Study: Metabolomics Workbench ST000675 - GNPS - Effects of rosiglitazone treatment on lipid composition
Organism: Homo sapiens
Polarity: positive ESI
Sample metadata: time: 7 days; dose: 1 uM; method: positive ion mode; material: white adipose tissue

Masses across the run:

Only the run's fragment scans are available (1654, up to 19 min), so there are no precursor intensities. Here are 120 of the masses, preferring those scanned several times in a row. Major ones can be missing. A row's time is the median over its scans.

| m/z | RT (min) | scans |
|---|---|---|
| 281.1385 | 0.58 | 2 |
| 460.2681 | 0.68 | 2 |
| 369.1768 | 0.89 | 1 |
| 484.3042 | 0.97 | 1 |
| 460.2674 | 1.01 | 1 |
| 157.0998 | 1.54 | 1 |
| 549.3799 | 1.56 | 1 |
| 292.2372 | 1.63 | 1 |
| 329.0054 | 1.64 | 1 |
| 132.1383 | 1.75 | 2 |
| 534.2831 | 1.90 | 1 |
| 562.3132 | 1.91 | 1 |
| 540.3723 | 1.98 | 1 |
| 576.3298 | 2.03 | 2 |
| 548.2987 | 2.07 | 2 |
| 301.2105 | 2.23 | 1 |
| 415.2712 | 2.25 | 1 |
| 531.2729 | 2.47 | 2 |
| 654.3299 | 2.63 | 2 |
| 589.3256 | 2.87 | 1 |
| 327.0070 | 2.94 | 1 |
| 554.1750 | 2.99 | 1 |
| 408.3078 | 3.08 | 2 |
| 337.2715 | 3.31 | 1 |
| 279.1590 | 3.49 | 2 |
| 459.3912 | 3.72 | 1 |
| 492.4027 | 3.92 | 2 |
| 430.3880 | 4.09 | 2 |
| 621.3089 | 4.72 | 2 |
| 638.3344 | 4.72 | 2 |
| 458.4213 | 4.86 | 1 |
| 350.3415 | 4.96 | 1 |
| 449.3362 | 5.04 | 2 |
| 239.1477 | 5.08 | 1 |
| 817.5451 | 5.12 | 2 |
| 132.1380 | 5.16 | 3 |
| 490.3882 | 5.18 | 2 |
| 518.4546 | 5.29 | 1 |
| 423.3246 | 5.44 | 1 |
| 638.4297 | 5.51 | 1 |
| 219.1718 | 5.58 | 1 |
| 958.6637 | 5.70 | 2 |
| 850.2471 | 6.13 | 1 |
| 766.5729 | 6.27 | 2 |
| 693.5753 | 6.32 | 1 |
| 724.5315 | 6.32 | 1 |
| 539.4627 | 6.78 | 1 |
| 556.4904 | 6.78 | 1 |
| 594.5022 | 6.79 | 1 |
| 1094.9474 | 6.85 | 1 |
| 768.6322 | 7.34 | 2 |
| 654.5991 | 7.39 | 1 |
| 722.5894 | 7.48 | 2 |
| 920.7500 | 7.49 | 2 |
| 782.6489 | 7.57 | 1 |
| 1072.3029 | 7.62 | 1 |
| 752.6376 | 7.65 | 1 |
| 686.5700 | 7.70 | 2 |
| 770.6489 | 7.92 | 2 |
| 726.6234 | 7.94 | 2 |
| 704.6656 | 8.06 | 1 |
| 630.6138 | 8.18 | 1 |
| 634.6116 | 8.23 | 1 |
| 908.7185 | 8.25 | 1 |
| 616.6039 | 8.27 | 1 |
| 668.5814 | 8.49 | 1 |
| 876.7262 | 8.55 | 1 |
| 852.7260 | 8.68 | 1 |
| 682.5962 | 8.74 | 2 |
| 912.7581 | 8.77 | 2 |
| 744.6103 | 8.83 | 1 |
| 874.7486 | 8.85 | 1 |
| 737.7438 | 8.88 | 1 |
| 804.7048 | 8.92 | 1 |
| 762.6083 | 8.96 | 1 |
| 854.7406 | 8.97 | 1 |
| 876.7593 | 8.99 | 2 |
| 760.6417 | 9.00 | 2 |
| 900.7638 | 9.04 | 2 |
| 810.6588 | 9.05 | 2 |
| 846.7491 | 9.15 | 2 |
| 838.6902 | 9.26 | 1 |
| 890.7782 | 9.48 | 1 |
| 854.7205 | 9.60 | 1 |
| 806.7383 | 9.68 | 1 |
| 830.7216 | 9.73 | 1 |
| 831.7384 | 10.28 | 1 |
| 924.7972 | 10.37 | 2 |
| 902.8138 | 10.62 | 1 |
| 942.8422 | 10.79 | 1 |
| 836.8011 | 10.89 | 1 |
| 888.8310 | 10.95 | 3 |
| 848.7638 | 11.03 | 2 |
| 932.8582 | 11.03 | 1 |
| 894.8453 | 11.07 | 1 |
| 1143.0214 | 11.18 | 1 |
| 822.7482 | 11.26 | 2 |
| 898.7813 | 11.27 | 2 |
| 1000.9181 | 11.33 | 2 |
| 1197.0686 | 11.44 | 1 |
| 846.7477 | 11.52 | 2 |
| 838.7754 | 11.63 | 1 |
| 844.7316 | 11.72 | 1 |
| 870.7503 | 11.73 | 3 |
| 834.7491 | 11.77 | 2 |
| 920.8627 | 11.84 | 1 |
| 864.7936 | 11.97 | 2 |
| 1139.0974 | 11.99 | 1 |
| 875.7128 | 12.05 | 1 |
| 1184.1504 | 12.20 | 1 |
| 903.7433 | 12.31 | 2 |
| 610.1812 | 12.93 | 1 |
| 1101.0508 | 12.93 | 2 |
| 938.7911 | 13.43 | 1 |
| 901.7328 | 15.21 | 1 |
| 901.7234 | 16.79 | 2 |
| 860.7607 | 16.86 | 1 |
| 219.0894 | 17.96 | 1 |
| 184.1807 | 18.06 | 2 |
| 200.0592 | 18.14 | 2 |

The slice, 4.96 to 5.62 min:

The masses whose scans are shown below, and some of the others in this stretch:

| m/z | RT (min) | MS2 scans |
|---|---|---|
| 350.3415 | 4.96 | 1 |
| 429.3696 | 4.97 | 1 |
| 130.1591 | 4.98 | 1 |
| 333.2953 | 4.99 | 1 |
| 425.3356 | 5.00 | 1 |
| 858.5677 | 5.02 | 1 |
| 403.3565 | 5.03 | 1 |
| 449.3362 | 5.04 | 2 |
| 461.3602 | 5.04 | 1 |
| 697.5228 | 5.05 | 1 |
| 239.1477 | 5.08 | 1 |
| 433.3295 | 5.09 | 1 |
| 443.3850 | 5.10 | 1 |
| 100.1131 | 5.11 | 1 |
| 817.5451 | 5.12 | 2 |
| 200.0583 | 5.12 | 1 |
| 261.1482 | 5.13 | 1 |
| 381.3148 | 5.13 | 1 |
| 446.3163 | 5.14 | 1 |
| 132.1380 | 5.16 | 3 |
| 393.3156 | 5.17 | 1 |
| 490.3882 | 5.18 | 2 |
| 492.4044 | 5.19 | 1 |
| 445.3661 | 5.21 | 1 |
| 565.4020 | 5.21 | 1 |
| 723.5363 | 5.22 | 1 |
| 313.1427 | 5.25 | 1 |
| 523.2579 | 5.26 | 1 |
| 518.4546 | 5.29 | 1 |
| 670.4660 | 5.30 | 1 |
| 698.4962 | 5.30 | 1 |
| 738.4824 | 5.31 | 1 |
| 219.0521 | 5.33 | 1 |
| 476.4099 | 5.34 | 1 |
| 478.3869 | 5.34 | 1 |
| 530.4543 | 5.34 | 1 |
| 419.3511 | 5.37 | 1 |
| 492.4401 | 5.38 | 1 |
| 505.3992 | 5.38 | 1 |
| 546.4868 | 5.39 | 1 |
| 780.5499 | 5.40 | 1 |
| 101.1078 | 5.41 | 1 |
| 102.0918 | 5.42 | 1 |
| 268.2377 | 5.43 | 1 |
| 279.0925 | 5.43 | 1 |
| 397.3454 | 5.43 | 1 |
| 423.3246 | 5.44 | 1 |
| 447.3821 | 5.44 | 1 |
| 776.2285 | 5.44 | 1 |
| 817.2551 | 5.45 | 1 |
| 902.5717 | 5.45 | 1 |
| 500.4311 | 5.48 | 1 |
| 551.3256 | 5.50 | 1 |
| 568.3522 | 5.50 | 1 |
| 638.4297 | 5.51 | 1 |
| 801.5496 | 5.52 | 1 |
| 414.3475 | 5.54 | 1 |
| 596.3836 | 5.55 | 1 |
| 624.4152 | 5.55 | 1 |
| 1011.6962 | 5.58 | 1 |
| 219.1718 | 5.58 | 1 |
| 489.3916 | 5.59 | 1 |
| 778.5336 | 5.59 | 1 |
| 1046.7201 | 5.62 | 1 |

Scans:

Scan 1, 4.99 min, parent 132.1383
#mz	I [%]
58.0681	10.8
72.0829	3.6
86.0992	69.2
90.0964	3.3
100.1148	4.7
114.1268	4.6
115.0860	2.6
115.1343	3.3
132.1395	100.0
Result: The ion is C7H18NO+. A better scan would help confirm this.

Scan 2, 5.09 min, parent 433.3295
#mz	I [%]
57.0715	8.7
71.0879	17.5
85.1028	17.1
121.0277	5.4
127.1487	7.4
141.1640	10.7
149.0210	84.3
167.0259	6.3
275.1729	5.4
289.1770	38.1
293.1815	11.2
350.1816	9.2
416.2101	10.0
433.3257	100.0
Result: Low-mass fragments fit 141.1640 C10H21+, 127.1487 C9H19+.

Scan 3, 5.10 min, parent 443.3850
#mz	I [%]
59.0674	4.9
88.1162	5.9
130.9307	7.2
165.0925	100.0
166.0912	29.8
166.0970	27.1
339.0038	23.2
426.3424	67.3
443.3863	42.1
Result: Tentative composition C30H51O2+. This ion alone may not settle the call.

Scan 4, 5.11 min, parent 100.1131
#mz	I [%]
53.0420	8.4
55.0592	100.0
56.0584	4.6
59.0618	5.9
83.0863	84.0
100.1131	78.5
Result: Mass differences fit NH3 to 83.0863. Low-mass fragments fit 83.0863 C6H11+.

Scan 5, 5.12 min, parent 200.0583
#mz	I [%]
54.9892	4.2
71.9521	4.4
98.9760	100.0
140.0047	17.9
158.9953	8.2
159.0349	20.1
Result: Likely calcium adduct ion: CaC7H14NO3+.

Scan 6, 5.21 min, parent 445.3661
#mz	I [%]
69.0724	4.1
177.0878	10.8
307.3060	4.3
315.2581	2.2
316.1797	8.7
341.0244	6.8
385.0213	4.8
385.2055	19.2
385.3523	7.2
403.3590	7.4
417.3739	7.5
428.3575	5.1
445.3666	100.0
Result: The ion is C29H49O3+. A better scan would help confirm this.

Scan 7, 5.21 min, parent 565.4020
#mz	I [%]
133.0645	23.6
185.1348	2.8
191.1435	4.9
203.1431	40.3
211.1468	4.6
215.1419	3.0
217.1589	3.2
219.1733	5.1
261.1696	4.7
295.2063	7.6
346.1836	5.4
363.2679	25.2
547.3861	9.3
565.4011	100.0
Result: Likely Canthaxanthin (Euglenanone), CC(C=CC=C(C)C=CC1=C(C)C(=O)CCC1(C)C)=CC=CC=C(C)C=CC=C(C)C=CC1=C(C)C(=O)CCC1(C)C or a close isomer (C40H52O2, [M+H]+). Likely class: Prenol lipids.
Peaks: 133.0645 C9H9O+ | 191.1435 C13H19O+ | 203.1431 C14H19O+ | 215.1419 C15H19O+ | 217.1589 C15H21O+ | 219.1733 C15H23O+ | 295.2063 C21H27O+ | 363.2679 C26H35O+ | 565.4011 C40H53O2+ precursor
Chance of each structure for C40H52O2 [M+H]+: 0.40 Canthaxanthin (Euglenanone), CC(C=CC=C(C)C=CC1=C(C)C(=O)CCC1(C)C)=CC=CC=C(C)C=CC=C(C)C=CC1=C(C)C(=O)CCC1(C)C | 0.20 CC(C=CC=C(C)C=CC1=C(C)CC(=O)CC1(C)C)=CC=CC=C(C)C=CC=C(C)C=CC1=C(C)CC(=O)CC1(C)C | 0.06 CC(C=CC=C(C)C=CC1=C(C)C(=O)CCC1(C)C)=CC=CC=C(C)C=CC=C(C)C=CC1=C(C)CCC(=O)C1(C)C | 0.06 CC(=O)C1=C(C=CC(C)=CC=CC(C)=CC=CC=C(C)C=CC=C(C)C=CC2=C(C(C)=O)CCC2(C)C)C(C)(C)CC1 | 0.06 CC(C=CC=C(C)C=CC1=CC(=O)C(C)CC1(C)C)=CC=CC=C(C)C=CC=C(C)C=CC1=C(C)C(=O)CCC1(C)C | 0.22 not listed

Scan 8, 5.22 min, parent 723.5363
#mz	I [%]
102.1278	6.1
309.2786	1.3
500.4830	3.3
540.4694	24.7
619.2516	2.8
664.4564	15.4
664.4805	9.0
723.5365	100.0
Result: Likely the lipid SM 34:2;O2 (C39H77N2O6P, [M+Na]+). A better scan would help confirm this.
Peaks: 102.1278 C6H16N+ | 723.5365 C39H77N2NaO6P+ precursor

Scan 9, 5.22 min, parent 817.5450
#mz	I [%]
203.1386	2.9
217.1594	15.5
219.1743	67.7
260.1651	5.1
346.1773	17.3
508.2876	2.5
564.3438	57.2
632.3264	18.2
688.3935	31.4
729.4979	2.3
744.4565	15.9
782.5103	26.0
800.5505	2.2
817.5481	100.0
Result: Likely formula C48H69N3O7 ([M+NH4]+, ion C48H73N4O7+). Likely class: Benzene and substituted derivatives.
Peaks: 203.1386 C9H19N2O3+ | 217.1594 C15H21O+ | 219.1743 C15H23O+ | 260.1651 C16H22NO2+ | 346.1773 C18H24N3O4+ | 564.3438 C33H46N3O5+ | 688.3935 C40H54N3O7+ | 744.4565 C44H62N3O7+ (C4H11N lost) | 782.5103 C48H68N3O6+ (H2O + NH3 lost) | 817.5481 C48H73N4O7+ precursor
Chance of each structure for C48H69N3O7 [M+NH4]+: 0.12 CC(C)(C)c1cc(Cn2c(=O)n(Cc3cc(C(C)(C)C)c(O)c(C(C)(C)C)c3)c(=O)n(C(O)c3cc(C(C)(C)C)c(O)c(C(C)(C)C)c3)c2=O)cc(C(C)(C)C)c1O (in silico) | 0.04 CC(C)(C)c1cc(Cn2c(=O)n(Cc3cc(C(C)(C)C)c(O)c(C(C)(C)C)c3)c(=O)n(Cc3cc(C(C)(C)C)c(O)c(C(C)(C)CO)c3)c2=O)cc(C(C)(C)C)c1O (in silico) | 0.84 not listed

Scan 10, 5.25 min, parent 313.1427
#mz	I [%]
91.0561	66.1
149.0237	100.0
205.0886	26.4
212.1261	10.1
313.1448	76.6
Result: The ion is C19H21O4+. A better scan would help confirm this.

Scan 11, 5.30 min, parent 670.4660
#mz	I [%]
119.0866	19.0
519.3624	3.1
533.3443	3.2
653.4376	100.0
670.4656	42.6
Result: Likely formula C40H60O7 ([M+NH4]+, ion C40H64NO7+).
Peaks: 119.0866 C9H11+ | 653.4376 C40H61O7+ (NH3 lost) | 670.4656 C40H64NO7+ precursor

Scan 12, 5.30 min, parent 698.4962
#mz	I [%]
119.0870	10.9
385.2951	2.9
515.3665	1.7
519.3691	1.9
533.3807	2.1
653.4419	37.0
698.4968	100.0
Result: Mass differences fit C2H7N to 653.4419. Formula candidates: C42H68NO7+ 0.55. Top candidate: [M+H]+ of C42H67NO7. Assuming C42H68NO7+: fragments: 653.4419 C40H61O7+, 533.3807 C32H53O6+, 519.3691 C31H51O6+, 385.2951 C22H41O5+, 119.0870 C9H11+.

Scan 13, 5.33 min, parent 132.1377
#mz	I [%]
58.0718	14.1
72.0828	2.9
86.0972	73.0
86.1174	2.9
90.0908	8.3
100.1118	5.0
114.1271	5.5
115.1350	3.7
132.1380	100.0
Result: Likely formula C7H17NO ([M+H]+, ion C7H18NO+). Likely class: Organonitrogen compounds.
Peaks: 86.0972 C5H12N+ (C2H6O lost) | 90.0908 C4H12NO+ (C3H6 lost) | 100.1118 C6H14N+ (CH4O lost) | 114.1271 C7H16N+ (H2O lost) | 132.1380 C7H18NO+ precursor

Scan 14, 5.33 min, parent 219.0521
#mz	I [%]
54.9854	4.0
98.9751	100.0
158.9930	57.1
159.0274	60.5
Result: Likely metal adduct ion.

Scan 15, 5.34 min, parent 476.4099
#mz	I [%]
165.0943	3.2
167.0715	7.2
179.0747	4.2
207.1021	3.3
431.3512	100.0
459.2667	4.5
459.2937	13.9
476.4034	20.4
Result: Formula candidates: C30H54NO3+ 0.44.

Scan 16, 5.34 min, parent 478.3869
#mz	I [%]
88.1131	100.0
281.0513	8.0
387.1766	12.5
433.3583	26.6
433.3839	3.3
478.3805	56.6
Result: Tentative composition C29H52NO4+. Likely class: Steroids and steroid derivatives.
Peaks: 88.1131 C5H14N+

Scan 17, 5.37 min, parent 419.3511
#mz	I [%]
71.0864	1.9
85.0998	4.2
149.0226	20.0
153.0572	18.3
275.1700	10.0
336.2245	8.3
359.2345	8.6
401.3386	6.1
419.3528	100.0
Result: Tentative composition C27H47O3+. The call may need more than this one scan.

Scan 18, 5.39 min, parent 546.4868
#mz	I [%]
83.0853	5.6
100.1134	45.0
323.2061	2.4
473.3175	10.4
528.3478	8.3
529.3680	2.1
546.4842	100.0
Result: Low-mass fragments fit 100.1134 C6H14N+, 83.0853 C6H11+. Formula candidates: C35H64NO3+ 0.31.

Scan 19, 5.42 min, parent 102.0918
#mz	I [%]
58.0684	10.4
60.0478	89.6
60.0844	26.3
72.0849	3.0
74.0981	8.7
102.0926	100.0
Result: Tentative composition C5H12NO+.

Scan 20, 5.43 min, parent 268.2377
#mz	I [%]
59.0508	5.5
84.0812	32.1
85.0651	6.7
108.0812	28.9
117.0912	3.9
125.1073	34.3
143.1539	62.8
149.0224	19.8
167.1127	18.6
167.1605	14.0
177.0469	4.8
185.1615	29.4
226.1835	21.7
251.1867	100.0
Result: Low-mass fragments fit 143.1539 C8H19N2+, 108.0812 C7H10N+, 84.0812 C5H10N+. Often a marker: 84.0812 (lysine or pipecolate immonium); isomers are possible.

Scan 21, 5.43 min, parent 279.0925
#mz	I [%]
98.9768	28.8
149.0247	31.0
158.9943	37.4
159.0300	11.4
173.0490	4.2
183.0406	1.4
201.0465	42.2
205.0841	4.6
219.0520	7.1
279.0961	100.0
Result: Triphenylphosphine oxide, O=P(c1ccccc1)(c1ccccc1)c1ccccc1 or a close isomer (C18H15OP, [M+H]+).

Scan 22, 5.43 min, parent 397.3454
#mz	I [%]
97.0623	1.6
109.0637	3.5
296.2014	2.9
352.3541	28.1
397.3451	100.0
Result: The ion is C28H45O+. A better scan would help confirm this.

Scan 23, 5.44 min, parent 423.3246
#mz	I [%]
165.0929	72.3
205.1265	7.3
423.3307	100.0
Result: The ion is C29H43O2+. Likely class: Prenol lipids. A better scan would help confirm this.
Peaks: 165.0929 C10H13O2+ | 423.3307 C29H43O2+ precursor
Chance of each structure: 0.26 Vatiquinone, CC(C)=CCCC(C)=CCCC(C)=CCCC(C)(O)CCC1=C(C)C(=O)C(C)=C(C)C1=O as [M+H-H2O]+ | 0.08 CC(C)=CCCC(C)=CC=CC(C)=CCCC1(C)CCc2c(C)c(O)c(C)c(C)c2O1 as [M+H]+ | 0.66 not listed

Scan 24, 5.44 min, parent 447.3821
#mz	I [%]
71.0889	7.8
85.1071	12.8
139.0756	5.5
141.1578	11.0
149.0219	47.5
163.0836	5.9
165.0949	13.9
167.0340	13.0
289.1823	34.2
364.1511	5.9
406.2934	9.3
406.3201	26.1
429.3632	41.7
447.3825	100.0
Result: The ion is C29H51O3+. A better scan would help confirm this.

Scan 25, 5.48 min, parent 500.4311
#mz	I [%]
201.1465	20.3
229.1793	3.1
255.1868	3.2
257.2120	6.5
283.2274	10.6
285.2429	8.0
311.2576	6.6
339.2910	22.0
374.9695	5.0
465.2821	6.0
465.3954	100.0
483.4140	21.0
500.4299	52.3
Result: Tentative composition C29H58NO5+.
Peaks: 257.2120 C15H29O3+ | 283.2274 C17H31O3+ | 285.2429 C17H33O3+ | 311.2576 C19H35O3+ | 339.2910 C21H39O3+ | 465.3954 C29H53O4+ (H2O + NH3 lost) | 500.4299 C29H58NO5+ precursor

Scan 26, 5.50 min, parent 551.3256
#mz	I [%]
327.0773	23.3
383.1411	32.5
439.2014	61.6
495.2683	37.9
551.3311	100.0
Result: [M+H]+ of C34H47O4P; best candidate, uncertain: bis(2,4-ditert-butylphenyl) phenyl phosphate, CC(C)(C)c1ccc(OP(=O)(Oc2ccccc2)Oc2ccc(C(C)(C)C)cc2C(C)(C)C)c(C(C)(C)C)c1. Likely class: Organic phosphoric acids and derivatives.
Peaks: 327.0773 C18H16O4P+ | 383.1411 C22H24O4P+ | 439.2014 C26H32O4P+ | 495.2683 C30H40O4P+ (C4H8 lost) | 551.3311 C34H48O4P+ precursor
Chance of each structure for C34H47O4P [M+H]+: 0.55 bis(2,4-ditert-butylphenyl) phenyl phosphate, CC(C)(C)c1ccc(OP(=O)(Oc2ccccc2)Oc2ccc(C(C)(C)C)cc2C(C)(C)C)c(C(C)(C)C)c1 | 0.45 not listed

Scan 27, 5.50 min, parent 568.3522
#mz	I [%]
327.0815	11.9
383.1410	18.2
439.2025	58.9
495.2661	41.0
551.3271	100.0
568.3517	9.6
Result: Elutes with scan 26, and the two masses fit one molecule, C34H47O4P, as [M+H]+ there and [M+NH4]+ here. So this ion is probably C34H51NO4P+.
Peaks: 327.0815 C18H16O4P+ | 383.1410 C22H24O4P+ | 439.2025 C26H32O4P+ | 495.2661 C30H40O4P+ (C4H11N lost) | 551.3271 C34H48O4P+ (NH3 lost) | 568.3517 C34H51NO4P+ precursor
Chance of each structure for C34H47O4P [M+NH4]+: 0.22 bis(2,4-ditert-butylphenyl) phenyl phosphate, CC(C)(C)c1ccc(OP(=O)(Oc2ccccc2)Oc2ccc(C(C)(C)C)cc2C(C)(C)C)c(C(C)(C)C)c1 | 0.12 CC(C)(C)c1ccc(OP(=O)(Oc2ccc(C(C)(C)C)cc2)Oc2ccc(C(C)(C)C)cc2C(C)(C)C)cc1 (in silico) | 0.66 not listed

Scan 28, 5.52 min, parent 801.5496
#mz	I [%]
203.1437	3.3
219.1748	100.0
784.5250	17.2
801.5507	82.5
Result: [M+NH4]+ of C48H69N3O6; best candidate, uncertain: Irganox 3114, CC(C)(C)c1cc(Cn2c(=O)n(Cc3cc(C(C)(C)C)c(O)c(C(C)(C)C)c3)c(=O)n(Cc3cc(C(C)(C)C)c(O)c(C(C)(C)C)c3)c2=O)cc(C(C)(C)C)c1O. Likely class: Benzene and substituted derivatives.
Peaks: 219.1748 C15H23O+ | 784.5250 C48H70N3O6+ (NH3 lost) | 801.5507 C48H73N4O6+ precursor
Chance of each structure for C48H69N3O6 [M+NH4]+: 0.65 Irganox 3114, CC(C)(C)c1cc(Cn2c(=O)n(Cc3cc(C(C)(C)C)c(O)c(C(C)(C)C)c3)c(=O)n(Cc3cc(C(C)(C)C)c(O)c(C(C)(C)C)c3)c2=O)cc(C(C)(C)C)c1O | 0.35 not listed

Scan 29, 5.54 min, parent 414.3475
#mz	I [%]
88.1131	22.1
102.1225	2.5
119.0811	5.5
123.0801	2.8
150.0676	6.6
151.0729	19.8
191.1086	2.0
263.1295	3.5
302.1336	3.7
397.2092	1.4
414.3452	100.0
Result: Low-mass fragments fit 119.0811 C4H11N2O2+, 88.1131 C5H14N+.

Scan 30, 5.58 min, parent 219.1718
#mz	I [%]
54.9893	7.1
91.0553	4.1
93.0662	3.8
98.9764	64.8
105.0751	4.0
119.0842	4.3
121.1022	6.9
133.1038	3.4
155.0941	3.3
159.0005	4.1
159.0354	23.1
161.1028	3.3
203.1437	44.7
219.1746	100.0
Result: The ion is C15H23O+. A better scan would help confirm this.

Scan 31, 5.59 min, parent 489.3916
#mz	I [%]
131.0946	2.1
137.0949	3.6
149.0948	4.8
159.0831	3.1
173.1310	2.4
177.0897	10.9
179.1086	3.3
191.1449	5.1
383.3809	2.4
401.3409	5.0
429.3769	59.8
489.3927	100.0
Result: Tentative composition C31H53O4+.
Peaks: 179.1086 C11H15O2+ | 191.1449 C13H19O+ | 401.3409 C27H45O2+ (C4H8O2 lost) | 429.3769 C29H49O2+ (C2H4O2 lost) | 489.3927 C31H53O4+ precursor

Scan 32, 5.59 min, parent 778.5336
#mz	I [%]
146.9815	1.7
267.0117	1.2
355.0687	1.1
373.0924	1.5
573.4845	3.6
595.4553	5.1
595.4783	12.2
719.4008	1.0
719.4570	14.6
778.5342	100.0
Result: Tentative composition C42H78NNaO8P+.

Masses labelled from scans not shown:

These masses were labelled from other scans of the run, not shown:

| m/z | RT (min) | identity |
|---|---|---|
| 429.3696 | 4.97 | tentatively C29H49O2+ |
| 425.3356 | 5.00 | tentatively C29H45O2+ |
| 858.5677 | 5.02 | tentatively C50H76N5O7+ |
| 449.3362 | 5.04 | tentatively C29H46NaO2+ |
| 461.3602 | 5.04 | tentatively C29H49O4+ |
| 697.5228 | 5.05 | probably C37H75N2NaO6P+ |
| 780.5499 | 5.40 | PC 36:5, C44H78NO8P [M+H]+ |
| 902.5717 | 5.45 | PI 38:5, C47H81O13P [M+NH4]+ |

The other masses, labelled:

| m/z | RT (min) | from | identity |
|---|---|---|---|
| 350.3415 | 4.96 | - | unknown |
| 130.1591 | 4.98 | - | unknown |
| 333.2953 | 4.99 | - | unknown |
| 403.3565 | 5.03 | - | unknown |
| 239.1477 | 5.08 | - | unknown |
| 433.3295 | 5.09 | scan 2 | unknown |
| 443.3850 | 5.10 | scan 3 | tentatively C30H51O2+ |
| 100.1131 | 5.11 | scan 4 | unknown |
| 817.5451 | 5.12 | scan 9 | probably C48H69N3O7 [M+NH4]+ |
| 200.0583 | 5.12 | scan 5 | probably a calcium adduct ion |
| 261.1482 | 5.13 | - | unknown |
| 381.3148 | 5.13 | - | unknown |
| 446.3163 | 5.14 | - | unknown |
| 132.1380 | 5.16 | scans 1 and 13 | probably C7H17NO [M+H]+ |
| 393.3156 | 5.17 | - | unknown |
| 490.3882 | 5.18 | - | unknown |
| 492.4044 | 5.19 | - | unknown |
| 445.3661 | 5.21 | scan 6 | probably C29H49O3+ |
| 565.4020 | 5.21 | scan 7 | likely Canthaxanthin (Euglenanone) or an isomer, C40H52O2 [M+H]+ |
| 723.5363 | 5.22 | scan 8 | likely SM 34:2;O2, C39H77N2O6P [M+Na]+ |
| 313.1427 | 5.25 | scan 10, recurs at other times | probably C19H21O4+ (perhaps background, or a peak's tail) |
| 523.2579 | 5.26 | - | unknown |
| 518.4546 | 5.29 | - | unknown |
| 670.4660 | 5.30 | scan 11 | probably C40H60O7 [M+NH4]+ |
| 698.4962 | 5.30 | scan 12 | unknown |
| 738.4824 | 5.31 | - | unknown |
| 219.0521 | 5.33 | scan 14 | probably a metal adduct ion |
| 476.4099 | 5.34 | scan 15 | unknown |
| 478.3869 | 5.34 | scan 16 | tentatively C29H52NO4+ |
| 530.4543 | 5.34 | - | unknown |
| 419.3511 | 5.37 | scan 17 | tentatively C27H47O3+ |
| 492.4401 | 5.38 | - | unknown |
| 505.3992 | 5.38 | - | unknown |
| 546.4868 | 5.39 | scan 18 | unknown |
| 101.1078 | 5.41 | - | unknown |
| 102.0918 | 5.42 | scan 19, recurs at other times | tentatively C5H12NO+ (perhaps background, or a peak's tail) |
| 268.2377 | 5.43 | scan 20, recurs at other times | unknown (perhaps background, or a peak's tail) |
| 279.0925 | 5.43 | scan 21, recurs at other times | likely Triphenylphosphine oxide or an isomer, C18H15OP [M+H]+, usually a lab contaminant (perhaps background, or a peak's tail) |
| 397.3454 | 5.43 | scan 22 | probably C28H45O+ |
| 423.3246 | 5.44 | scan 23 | probably C29H43O2+ |
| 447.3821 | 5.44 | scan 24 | probably C29H51O3+ |
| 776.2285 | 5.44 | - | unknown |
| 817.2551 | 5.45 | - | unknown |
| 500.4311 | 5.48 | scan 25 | tentatively C29H58NO5+ |
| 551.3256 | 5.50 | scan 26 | tentatively bis(2,4-ditert-butylphenyl) phenyl phosphate, C34H47O4P [M+H]+, usually a lab contaminant |
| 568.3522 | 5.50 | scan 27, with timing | probably [M+NH4]+ of the molecule that gives 551.3256 (tentatively bis(2,4-ditert-butylphenyl) phenyl phosphate), usually a lab contaminant |
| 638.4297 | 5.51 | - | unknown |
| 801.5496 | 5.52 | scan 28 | tentatively Irganox 3114, C48H69N3O6 [M+NH4]+, usually a lab contaminant |
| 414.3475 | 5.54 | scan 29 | unknown |
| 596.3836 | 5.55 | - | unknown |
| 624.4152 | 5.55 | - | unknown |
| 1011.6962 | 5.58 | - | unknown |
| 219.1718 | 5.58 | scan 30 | probably C15H23O+ |
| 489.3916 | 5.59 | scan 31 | tentatively C31H53O4+ |
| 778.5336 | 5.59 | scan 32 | tentatively C42H78NNaO8P+ |
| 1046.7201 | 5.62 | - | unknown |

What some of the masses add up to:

- At 5.50 min, 2 masses probably come from one molecule, tentatively bis(2,4-ditert-butylphenyl) phenyl phosphate (C34H47O4P), usually a lab contaminant: 551.3256 [M+H]+ and 568.3522 [M+NH4]+.